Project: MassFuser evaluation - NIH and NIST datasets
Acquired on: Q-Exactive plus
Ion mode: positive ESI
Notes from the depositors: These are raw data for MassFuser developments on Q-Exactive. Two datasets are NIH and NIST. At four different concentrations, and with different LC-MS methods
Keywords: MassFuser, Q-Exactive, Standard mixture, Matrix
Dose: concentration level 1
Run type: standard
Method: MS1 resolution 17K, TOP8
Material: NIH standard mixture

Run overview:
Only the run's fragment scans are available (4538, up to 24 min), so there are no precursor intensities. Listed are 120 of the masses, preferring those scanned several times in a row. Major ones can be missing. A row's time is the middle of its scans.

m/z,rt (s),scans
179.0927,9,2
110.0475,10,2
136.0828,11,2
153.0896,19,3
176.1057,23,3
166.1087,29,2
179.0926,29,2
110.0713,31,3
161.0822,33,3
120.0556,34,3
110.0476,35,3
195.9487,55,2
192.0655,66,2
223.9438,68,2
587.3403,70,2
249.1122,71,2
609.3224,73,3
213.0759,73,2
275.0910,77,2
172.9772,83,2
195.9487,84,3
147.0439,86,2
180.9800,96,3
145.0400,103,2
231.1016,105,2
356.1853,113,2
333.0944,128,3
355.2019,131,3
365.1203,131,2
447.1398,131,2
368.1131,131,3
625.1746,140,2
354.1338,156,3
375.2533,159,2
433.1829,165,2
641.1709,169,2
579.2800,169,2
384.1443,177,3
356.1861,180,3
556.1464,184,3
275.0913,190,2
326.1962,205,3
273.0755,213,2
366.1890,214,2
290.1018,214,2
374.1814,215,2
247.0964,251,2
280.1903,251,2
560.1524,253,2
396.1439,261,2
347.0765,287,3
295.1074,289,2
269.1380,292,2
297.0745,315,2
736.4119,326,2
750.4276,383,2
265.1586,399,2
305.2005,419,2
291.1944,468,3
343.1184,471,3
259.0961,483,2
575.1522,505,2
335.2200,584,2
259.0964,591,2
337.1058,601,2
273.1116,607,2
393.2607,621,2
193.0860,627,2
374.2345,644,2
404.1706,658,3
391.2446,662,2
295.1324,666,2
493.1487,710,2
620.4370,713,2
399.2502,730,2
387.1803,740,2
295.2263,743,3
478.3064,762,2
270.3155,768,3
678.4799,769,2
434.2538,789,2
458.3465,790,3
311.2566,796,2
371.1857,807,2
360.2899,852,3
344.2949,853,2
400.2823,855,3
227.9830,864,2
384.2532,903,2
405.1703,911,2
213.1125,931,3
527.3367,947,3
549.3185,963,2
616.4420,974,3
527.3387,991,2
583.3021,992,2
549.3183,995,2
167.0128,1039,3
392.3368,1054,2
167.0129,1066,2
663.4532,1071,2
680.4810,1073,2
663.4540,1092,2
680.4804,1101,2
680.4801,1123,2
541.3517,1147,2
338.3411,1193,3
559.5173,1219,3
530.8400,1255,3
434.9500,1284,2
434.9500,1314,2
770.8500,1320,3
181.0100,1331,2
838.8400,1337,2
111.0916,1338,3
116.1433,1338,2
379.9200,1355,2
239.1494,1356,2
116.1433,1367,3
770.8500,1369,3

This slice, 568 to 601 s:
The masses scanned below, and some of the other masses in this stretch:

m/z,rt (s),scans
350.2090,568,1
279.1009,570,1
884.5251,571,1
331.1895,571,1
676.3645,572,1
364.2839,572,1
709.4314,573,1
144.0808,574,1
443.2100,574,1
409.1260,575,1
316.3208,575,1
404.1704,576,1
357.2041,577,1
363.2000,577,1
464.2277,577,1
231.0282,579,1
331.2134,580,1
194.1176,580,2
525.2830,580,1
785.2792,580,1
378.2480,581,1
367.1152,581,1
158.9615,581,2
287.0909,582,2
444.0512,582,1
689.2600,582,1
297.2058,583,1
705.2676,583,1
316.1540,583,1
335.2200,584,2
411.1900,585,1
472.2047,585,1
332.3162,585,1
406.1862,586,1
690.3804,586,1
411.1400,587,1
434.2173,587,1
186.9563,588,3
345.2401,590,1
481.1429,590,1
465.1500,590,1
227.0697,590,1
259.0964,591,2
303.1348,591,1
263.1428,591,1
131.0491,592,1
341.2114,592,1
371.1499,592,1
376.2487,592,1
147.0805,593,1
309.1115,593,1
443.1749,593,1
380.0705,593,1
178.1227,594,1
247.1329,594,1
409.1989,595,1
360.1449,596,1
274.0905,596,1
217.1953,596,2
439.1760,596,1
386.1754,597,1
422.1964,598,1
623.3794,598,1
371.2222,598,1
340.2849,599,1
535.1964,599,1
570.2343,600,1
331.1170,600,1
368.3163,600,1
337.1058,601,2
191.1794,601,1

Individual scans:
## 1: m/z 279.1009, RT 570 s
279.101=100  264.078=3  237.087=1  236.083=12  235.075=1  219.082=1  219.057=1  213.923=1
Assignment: Ranked ion formulas (unconfirmed): C13H16ClN4O+, score 0.57; C18H15O3+, score 0.43. The first would be C13H15ClN4O as [M+H]+. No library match.

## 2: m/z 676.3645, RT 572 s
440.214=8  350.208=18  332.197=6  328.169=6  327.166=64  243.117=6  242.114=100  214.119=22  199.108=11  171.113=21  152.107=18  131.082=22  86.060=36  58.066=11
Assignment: By mass alone: 171.113 C8H15N2O2+, 152.107 C9H14NO+, 131.082 C5H11N2O2+, 86.060 C4H8NO+, 58.066 C3H8N+. Formula: undetermined. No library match.

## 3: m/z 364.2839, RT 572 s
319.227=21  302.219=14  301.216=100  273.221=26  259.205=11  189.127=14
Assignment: Likely formula C22H34O3 ([M+NH4]+, ion C22H38NO3+).
Annotated peaks: m/z 189.127 C13H17O+ (loss of C9H21NO2) | m/z 259.205 C18H27O+ (loss of C4H11NO2) | m/z 273.221 C19H29O+ (loss of C3H9NO2) | m/z 301.216 C20H29O2+ | m/z 319.227 C20H31O3+ (loss of C2H7N)

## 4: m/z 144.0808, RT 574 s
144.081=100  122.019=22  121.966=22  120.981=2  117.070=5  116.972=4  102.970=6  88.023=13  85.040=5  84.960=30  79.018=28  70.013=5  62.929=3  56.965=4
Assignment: Tentative composition C10H10N+. This spectrum alone may not be enough to confirm it. Some main peaks are unassigned, so the spectrum may be mixed.

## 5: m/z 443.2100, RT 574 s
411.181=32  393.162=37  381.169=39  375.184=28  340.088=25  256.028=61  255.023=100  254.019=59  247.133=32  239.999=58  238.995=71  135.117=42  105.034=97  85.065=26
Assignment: By mass alone: 135.117 C10H15+, 85.065 C5H9O+. Formula: undetermined. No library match.

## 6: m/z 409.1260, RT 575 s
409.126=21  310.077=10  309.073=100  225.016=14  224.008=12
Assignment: [M+Na]+ of C21H22O7; probably CC=C(C)C(=O)OC(COc1c2occc2cc2ccc(=O)oc12)C(C)(C)O or a near isomer.
Chance of each structure for C21H22O7 [M+Na]+: CC=C(C)C(=O)OC(COc1c2occc2cc2ccc(=O)oc12)C(C)(C)O: 0.14 | CC=C(C)C(=O)OC(C)(C)C(O)COc1c2occc2cc2ccc(=O)oc12: 0.06 | none of these: 0.80
Annotated peaks: m/z 225.016 C11H6NaO4+ (loss of C10H16O3) | m/z 309.073 C16H14NaO5+ (loss of C5H8O2) | m/z 409.126 C21H22NaO7+ (precursor)

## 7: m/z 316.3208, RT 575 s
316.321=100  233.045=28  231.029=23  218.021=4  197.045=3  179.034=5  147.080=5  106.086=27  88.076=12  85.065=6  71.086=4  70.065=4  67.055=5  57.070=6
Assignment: Ion formula C19H42NO2+; adduct and structure open. A better scan would help confirm this.

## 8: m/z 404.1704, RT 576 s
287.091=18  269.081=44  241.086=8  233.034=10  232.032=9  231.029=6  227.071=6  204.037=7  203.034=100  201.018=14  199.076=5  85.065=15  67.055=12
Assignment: Appears at about the same time as scan 6, and the two masses fit one molecule, C21H22O7, as [M+Na]+ there and [M+NH4]+ here. [M+NH4]+ of C21H22O7; a weak lead is CC=C(C)C(=O)OC(COc1c2occc2cc2ccc(=O)oc12)C(C)(C)O or something close to it.
Annotated peaks: m/z 67.055 C5H7+ | m/z 85.065 C5H9O+ | m/z 199.076 C13H11O2+ | m/z 203.034 C11H7O4+ | m/z 227.071 C14H11O3+ (loss of C7H15NO4) | m/z 231.029 C12H7O5+ (loss of C9H19NO2) | m/z 241.086 C15H13O3+ (loss of C6H13NO4) | m/z 269.081 C16H13O4+ (loss of C5H13NO3) | m/z 287.091 C16H15O5+ (loss of C5H11NO2)

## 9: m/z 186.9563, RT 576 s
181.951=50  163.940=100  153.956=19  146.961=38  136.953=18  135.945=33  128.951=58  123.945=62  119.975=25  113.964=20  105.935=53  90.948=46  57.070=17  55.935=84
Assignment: Likely inorganic or metal-containing ion.

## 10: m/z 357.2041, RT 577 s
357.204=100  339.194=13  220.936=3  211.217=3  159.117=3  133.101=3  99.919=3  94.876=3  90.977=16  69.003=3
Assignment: Tentative composition C20H30NaO4+.

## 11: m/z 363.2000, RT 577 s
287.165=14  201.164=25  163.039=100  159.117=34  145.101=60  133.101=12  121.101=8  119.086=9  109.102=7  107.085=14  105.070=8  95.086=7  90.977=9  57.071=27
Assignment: By mass alone: 159.117 C12H15+, 145.101 C11H13+, 133.101 C10H13+, 121.101 C9H13+, 119.086 C9H11+, 109.102 C8H13+, 107.085 C8H11+, 105.070 C8H9+, 95.086 C7H11+, 57.071 C4H9+. Ranked ion formulas (unconfirmed): C21H31O3S+, score 0.24. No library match.

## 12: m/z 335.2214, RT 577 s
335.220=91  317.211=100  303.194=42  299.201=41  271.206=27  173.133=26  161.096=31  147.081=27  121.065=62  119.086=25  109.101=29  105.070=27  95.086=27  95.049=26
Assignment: Likely formula C20H30O4 ([M+H]+, ion C20H31O4+).
Annotated peaks: m/z 95.049 C6H7O+ | m/z 95.086 C7H11+ | m/z 105.070 C8H9+ | m/z 109.101 C8H13+ | m/z 119.086 C9H11+ | m/z 121.065 C8H9O+ | m/z 147.081 C10H11O+ (loss of C10H20O3) | m/z 161.096 C11H13O+ (loss of C9H18O3) | m/z 173.133 C13H17+ (loss of C7H14O4) | m/z 271.206 C19H27O+ (loss of CH2O2 + H2O) | m/z 299.201 C20H27O2+ (loss of 2 H2O) | m/z 317.211 C20H29O3+ (loss of H2O) | m/z 335.220 C20H31O4+ (precursor)

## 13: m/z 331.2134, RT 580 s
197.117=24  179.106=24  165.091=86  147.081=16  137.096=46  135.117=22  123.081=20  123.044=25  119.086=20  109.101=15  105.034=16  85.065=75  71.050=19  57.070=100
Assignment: By mass alone: 137.096 C9H13O+, 135.117 C10H15+, 123.081 C8H11O+, 119.086 C9H11+, 109.101 C8H13+, 85.065 C5H9O+, 71.050 C4H7O+, 57.070 C4H9+. Ranked ion formulas (unconfirmed): C18H27N4O2+, score 0.23. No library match. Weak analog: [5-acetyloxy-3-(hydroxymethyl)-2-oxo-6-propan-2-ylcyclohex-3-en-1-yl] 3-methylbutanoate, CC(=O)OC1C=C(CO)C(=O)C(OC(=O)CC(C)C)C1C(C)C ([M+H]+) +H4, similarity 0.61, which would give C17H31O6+.

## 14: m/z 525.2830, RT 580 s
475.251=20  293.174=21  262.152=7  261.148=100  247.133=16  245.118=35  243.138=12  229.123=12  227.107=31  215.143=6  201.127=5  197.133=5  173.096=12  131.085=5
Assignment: Tentative composition C31H41O7+.
Chance of each structure for C31H40O7 [M+H]+: COC1(C)C2=C(CC(C)(CO)C2)C(=O)C2(CCc3c(CCO)c(C)c4c(c3O2)CC(C)(C(=O)O)C4)C12CC2 (in silico): 0.18 | none of these: 0.82
Annotated peaks: m/z 131.085 C10H11+ | m/z 173.096 C12H13O+ | m/z 197.133 C15H17+ | m/z 201.127 C14H17O+ | m/z 215.143 C15H19O+ | m/z 227.107 C15H15O2+ | m/z 229.123 C15H17O2+ | m/z 243.138 C16H19O2+ | m/z 245.118 C15H17O3+ | m/z 247.133 C15H19O3+ | m/z 261.148 C16H21O3+ | m/z 293.174 C17H25O4+

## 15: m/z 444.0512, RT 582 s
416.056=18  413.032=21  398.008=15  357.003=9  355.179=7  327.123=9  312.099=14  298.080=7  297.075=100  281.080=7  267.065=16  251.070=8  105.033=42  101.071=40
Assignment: Losses from the precursor: CO to 416.056, C2H6O to 398.008. By mass alone: 101.071 C4H9N2O+. Ranked ion formulas (unconfirmed): C19H14N3O8S+, score 0.09. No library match.

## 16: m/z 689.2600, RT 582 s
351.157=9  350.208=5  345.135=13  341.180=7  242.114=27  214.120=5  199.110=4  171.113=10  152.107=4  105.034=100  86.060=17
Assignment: By mass alone: 171.113 C8H15N2O2+, 86.060 C4H8NO+. Formula: undetermined. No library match.

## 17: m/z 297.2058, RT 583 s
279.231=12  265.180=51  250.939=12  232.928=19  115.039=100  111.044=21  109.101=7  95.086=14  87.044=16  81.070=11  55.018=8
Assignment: Tentative composition C17H29O4+.
Annotated peaks: m/z 55.018 C3H3O+ | m/z 81.070 C6H9+ | m/z 87.044 C4H7O2+ | m/z 95.086 C7H11+ | m/z 109.101 C8H13+ (loss of C9H16O4) | m/z 111.044 C6H7O2+ (loss of C11H22O2) | m/z 115.039 C5H7O3+ (loss of C12H22O) | m/z 265.180 C16H25O3+ (loss of CH4O)

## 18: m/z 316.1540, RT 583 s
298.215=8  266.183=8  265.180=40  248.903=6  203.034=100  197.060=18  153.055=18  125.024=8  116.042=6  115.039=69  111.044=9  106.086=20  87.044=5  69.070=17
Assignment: Tentative composition C18H22NO4+. A better scan would help confirm this.
Annotated peaks: m/z 69.070 C5H9+ | m/z 87.044 C4H7O2+ | m/z 106.086 C4H12NO2+ | m/z 111.044 C6H7O2+ | m/z 115.039 C5H7O3+ | m/z 125.024 C6H5O3+ (loss of C12H17NO) | m/z 153.055 C8H9O3+ (loss of C10H13NO) | m/z 197.060 C13H9O2+ (loss of C5H13NO2) | m/z 203.034 C11H7O4+ (loss of C7H15N)

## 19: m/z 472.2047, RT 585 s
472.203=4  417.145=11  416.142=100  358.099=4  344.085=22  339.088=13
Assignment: Losses from the precursor: C4H8 to 416.142. Ranked ion formulas (unconfirmed): C22H31N3NaO7+, score 0.18. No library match.

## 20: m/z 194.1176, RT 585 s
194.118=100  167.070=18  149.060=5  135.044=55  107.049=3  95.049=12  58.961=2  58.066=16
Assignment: Ion formula C11H16NO2+; adduct and structure open.
Annotated peaks: m/z 58.066 C3H8N+ (loss of C8H8O2) | m/z 95.049 C6H7O+ (loss of C5H9NO) | m/z 107.049 C7H7O+ (loss of C4H9NO) | m/z 135.044 C8H7O2+ (loss of C3H9N) | m/z 149.060 C9H9O2+ (loss of C2H7N) | m/z 194.118 C11H16NO2+ (precursor)

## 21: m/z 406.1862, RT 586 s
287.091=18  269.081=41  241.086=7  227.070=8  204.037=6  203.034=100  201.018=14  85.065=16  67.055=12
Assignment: Tentative: Heraclenol 2'-(3-methylbutanoate) (C21H24O7, [M+NH4]+), CC(C)CC(=O)OC(COc1c2occc2cc2ccc(=O)oc12)C(C)(C)O, or a close isomer.
Annotated peaks: m/z 85.065 C5H9O+ | m/z 203.034 C11H7O4+ | m/z 227.070 C14H11O3+ (loss of C7H17NO4) | m/z 241.086 C15H13O3+ (loss of C6H15NO4) | m/z 287.091 C16H15O5+ (loss of C5H13NO2)

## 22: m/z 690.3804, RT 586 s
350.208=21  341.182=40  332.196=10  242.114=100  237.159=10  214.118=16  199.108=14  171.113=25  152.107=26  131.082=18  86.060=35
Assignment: By mass alone: 171.113 C8H15N2O2+, 152.107 C9H14NO+, 131.082 C5H11N2O2+, 86.060 C4H8NO+. Formula: undetermined. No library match.

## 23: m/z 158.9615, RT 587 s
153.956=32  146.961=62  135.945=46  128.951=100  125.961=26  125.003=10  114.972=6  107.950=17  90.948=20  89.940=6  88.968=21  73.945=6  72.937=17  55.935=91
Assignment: Likely salt cluster ion.

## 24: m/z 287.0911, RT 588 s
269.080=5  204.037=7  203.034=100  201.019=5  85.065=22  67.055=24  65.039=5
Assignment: Ion formula C16H15O5+; adduct and structure open. Class: Coumarins and derivatives.
Annotated peaks: m/z 65.039 C5H5+ | m/z 67.055 C5H7+ | m/z 85.065 C5H9O+ | m/z 203.034 C11H7O4+ (loss of C5H8O) | m/z 269.080 C16H13O4+ (loss of H2O)

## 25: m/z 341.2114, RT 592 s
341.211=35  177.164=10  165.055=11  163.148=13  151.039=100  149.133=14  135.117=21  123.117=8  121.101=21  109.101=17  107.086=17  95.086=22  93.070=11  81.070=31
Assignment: Ion formula C22H29O3+; adduct and structure open.
Annotated peaks: m/z 81.070 C6H9+ | m/z 93.070 C7H9+ | m/z 95.086 C7H11+ | m/z 107.086 C8H11+ | m/z 109.101 C8H13+ | m/z 121.101 C9H13+ | m/z 123.117 C9H15+ | m/z 135.117 C10H15+ | m/z 149.133 C11H17+ (loss of C11H12O3) | m/z 151.039 C8H7O3+ (loss of C14H22) | m/z 163.148 C12H19+ (loss of C10H10O3) | m/z 165.055 C9H9O3+ (loss of C13H20) | m/z 177.164 C13H21+ (loss of C9H8O3) | m/z 341.211 C22H29O3+ (precursor)

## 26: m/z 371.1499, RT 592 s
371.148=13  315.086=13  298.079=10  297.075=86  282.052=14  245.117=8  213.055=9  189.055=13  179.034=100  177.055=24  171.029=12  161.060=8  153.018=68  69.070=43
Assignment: Formula C21H22O6, ion [M+H]+. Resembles 5,7-dihydroxy-2-[4-hydroxy-3-methoxy-5-(3-methylbut-2-enyl)phenyl]-2,3-dihydrochromen-4-one (COc1cc(C2CC(=O)c3c(O)cc(O)cc3O2)cc(CC=C(C)C)c1O) but not peak for peak; possibly an isomer.
Annotated peaks: m/z 153.018 C7H5O4+ | m/z 161.060 C10H9O2+ | m/z 171.029 C7H7O5+ | m/z 177.055 C10H9O3+ (loss of C11H14O3) | m/z 179.034 C9H7O4+ (loss of C12H16O2) | m/z 189.055 C11H9O3+ (loss of C10H14O3) | m/z 213.055 C13H9O3+ (loss of C8H14O3) | m/z 245.117 C15H17O3+ (loss of C6H6O3) | m/z 282.052 C16H10O5+• | m/z 297.075 C17H13O5+ (loss of C4H10O) | m/z 315.086 C17H15O6+ (loss of C4H8) | m/z 371.148 C21H23O6+ (precursor)

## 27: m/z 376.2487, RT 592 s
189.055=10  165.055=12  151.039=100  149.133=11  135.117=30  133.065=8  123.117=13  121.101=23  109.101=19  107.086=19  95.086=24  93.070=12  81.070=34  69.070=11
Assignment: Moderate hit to 4-hydroxy-3-[(2E,6E)-4-hydroxy-3,7,11-trimethyldodeca-2,6,10-trienyl]benzoic acid, CC(C)=CCCC(C)=CCC(O)C(C)=CCc1cc(C(=O)O)ccc1O; C22H30O4 as [M+NH4]+. The formula is firmer than the structure.
Annotated peaks: m/z 81.070 C6H9+ | m/z 93.070 C7H9+ | m/z 95.086 C7H11+ | m/z 107.086 C8H11+ | m/z 109.101 C8H13+ | m/z 121.101 C9H13+ | m/z 123.117 C9H15+ | m/z 133.065 C9H9O+ | m/z 135.117 C10H15+ | m/z 149.133 C11H17+ | m/z 151.039 C8H7O3+ | m/z 165.055 C9H9O3+ | m/z 189.055 C11H9O3+ (loss of C11H25NO)

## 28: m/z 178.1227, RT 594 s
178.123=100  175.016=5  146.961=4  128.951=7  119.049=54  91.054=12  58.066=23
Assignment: Ion formula C11H16NO+; adduct and structure open.
Chance of each structure for C11H16NO [M]+: (3-formylphenyl)methyl-trimethylazanium, C[N+](C)(C)Cc1cccc(C=O)c1: 0.34 | (2-formylphenyl)methyl-trimethylazanium, C[N+](C)(C)Cc1ccccc1C=O: 0.27 | trimethyl(phenacyl)azanium, C[N+](C)(C)CC(=O)c1ccccc1: 0.16 | (4-formylphenyl)methyl-trimethylazanium, C[N+](C)(C)Cc1ccc(C=O)cc1: 0.04 | none of these: 0.19
Annotated peaks: m/z 58.066 C3H8N+ (loss of C8H8O) | m/z 91.054 C7H7+ (loss of C4H9NO) | m/z 119.049 C8H7O+ (loss of C3H9N) | m/z 178.123 C11H16NO+ (precursor)

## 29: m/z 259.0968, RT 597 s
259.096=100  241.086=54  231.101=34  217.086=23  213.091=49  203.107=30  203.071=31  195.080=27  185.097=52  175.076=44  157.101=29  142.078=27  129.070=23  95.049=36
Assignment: Ion formula C15H15O4+; adduct and structure open.
Annotated peaks: m/z 95.049 C6H7O+ (loss of C9H8O3) | m/z 129.070 C10H9+ (loss of C5H6O4) | m/z 142.078 C11H10+• | m/z 157.101 C12H13+ (loss of C3H2O4) | m/z 175.076 C11H11O2+ (loss of C4H4O2) | m/z 185.097 C13H13O+ (loss of C2H2O3) | m/z 195.080 C14H11O+ (loss of CH2O2 + H2O) | m/z 203.071 C12H11O3+ (loss of C3H4O) | m/z 203.107 C13H15O2+ (loss of C2O2) | m/z 213.091 C14H13O2+ (loss of CH2O2) | m/z 217.086 C13H13O3+ (loss of C2H2O) | m/z 231.101 C14H15O3+ (loss of CO) | m/z 241.086 C15H13O3+ (loss of H2O) | m/z 259.096 C15H15O4+ (precursor)

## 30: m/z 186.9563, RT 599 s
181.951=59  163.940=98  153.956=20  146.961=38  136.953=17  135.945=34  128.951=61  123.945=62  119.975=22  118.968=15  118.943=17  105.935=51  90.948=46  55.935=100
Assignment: Likely inorganic or metal-containing ion.

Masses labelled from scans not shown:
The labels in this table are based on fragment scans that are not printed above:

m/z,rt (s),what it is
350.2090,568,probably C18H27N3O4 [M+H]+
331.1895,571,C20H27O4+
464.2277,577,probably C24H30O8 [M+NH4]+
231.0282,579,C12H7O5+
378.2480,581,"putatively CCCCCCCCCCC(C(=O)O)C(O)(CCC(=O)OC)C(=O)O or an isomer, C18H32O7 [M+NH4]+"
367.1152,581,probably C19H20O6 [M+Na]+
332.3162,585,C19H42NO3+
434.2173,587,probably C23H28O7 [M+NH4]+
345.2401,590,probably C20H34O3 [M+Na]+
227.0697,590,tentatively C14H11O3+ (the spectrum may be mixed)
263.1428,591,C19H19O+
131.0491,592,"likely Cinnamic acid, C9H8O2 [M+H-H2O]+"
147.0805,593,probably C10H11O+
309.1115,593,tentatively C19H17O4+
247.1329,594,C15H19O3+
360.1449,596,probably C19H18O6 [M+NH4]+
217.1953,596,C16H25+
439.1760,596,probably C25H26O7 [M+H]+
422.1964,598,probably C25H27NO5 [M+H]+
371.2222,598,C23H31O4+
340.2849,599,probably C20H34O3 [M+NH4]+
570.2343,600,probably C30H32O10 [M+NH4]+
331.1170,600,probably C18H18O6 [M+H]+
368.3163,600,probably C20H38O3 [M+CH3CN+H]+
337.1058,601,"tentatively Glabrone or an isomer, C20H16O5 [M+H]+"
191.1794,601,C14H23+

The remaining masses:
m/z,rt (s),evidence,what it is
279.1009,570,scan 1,unlabelled
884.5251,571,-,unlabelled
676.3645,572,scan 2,unlabelled
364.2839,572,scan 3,probably C22H34O3 [M+NH4]+
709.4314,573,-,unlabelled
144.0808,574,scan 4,tentatively C10H10N+ (the spectrum may be mixed)
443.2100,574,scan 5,unlabelled
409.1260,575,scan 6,"likely CC=C(C)C(=O)OC(COc1c2occc2cc2ccc(=O)oc12)C(C)(C)O or an isomer, C21H22O7 [M+Na]+"
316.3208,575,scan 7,probably C19H42NO2+
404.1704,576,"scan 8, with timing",probably [M+NH4]+ of the molecule that gives 409.1260 (C21H22O7)
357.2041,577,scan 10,tentatively C20H30NaO4+
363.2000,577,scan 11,unlabelled
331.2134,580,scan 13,unlabelled
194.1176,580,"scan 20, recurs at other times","C11H16NO2+ (perhaps background, or a peak's tail)"
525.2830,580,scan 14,tentatively C31H41O7+
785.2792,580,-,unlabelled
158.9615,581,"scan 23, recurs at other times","probably a salt cluster ion (perhaps background, or a peak's tail)"
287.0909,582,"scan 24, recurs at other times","C16H15O5+ (perhaps background, or a peak's tail)"
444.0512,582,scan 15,unlabelled
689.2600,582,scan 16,unlabelled
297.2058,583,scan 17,tentatively C17H29O4+
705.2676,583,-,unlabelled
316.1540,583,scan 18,tentatively C18H22NO4+
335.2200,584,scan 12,probably C20H30O4 [M+H]+
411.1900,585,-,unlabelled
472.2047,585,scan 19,unlabelled
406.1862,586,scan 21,"tentatively Heraclenol 2'-(3-methylbutanoate) or an isomer, C21H24O7 [M+NH4]+"
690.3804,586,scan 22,unlabelled
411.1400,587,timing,probably [M+Na]+ of the molecule that gives 406.1862 (tentatively Heraclenol 2'-(3-methylbutanoate) or an isomer)
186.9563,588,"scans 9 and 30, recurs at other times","probably an inorganic or metal-containing ion (perhaps background, or a peak's tail)"
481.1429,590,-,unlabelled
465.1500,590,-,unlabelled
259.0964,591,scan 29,C15H15O4+
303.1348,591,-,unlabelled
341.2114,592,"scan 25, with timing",probably [M+H-H2O]+ of the molecule that gives 376.2487 (C22H30O4)
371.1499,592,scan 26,"tentatively 5,7-dihydroxy-2-[4-hydroxy-3-methoxy-5-(3-methylbut-2-enyl)phenyl]-2,3-dihydrochromen-4-one or an isomer, C21H22O6 [M+H]+"
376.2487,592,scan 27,"tentatively 4-hydroxy-3-[(2E,6E)-4-hydroxy-3,7,11-trimethyldodeca-2,6,10-trienyl]benzoic acid or an isomer, C22H30O4 [M+NH4]+"
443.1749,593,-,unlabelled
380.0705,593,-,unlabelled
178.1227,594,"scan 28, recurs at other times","C11H16NO+ (perhaps background, or a peak's tail)"
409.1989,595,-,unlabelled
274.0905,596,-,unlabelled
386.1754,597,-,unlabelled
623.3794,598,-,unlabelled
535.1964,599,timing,probably [M+H-H2O]+ of the molecule that gives 570.2343 (C30H32O10)

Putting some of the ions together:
- At 575 s, 2 masses probably come from one molecule, likely CC=C(C)C(=O)OC(COc1c2occc2cc2ccc(=O)oc12)C(C)(C)O or an isomer (C21H22O7): 409.1260 [M+Na]+ and 404.1704 [M+NH4]+.
- At 586 s, 2 masses probably come from one molecule, tentatively Heraclenol 2'-(3-methylbutanoate) or an isomer (C21H24O7): 406.1862 [M+NH4]+ and 411.1400 [M+Na]+.
- At 592 s, 2 masses probably come from one molecule, tentatively 4-hydroxy-3-[(2E,6E)-4-hydroxy-3,7,11-trimethyldodeca-2,6,10-trienyl]benzoic acid or an isomer (C22H30O4): 376.2487 [M+NH4]+ and 341.2114 [M+H-H2O]+.
- At 600 s, 2 masses probably come from one molecule, C30H32O10: 570.2343 [M+NH4]+ and 535.1964 [M+H-H2O]+.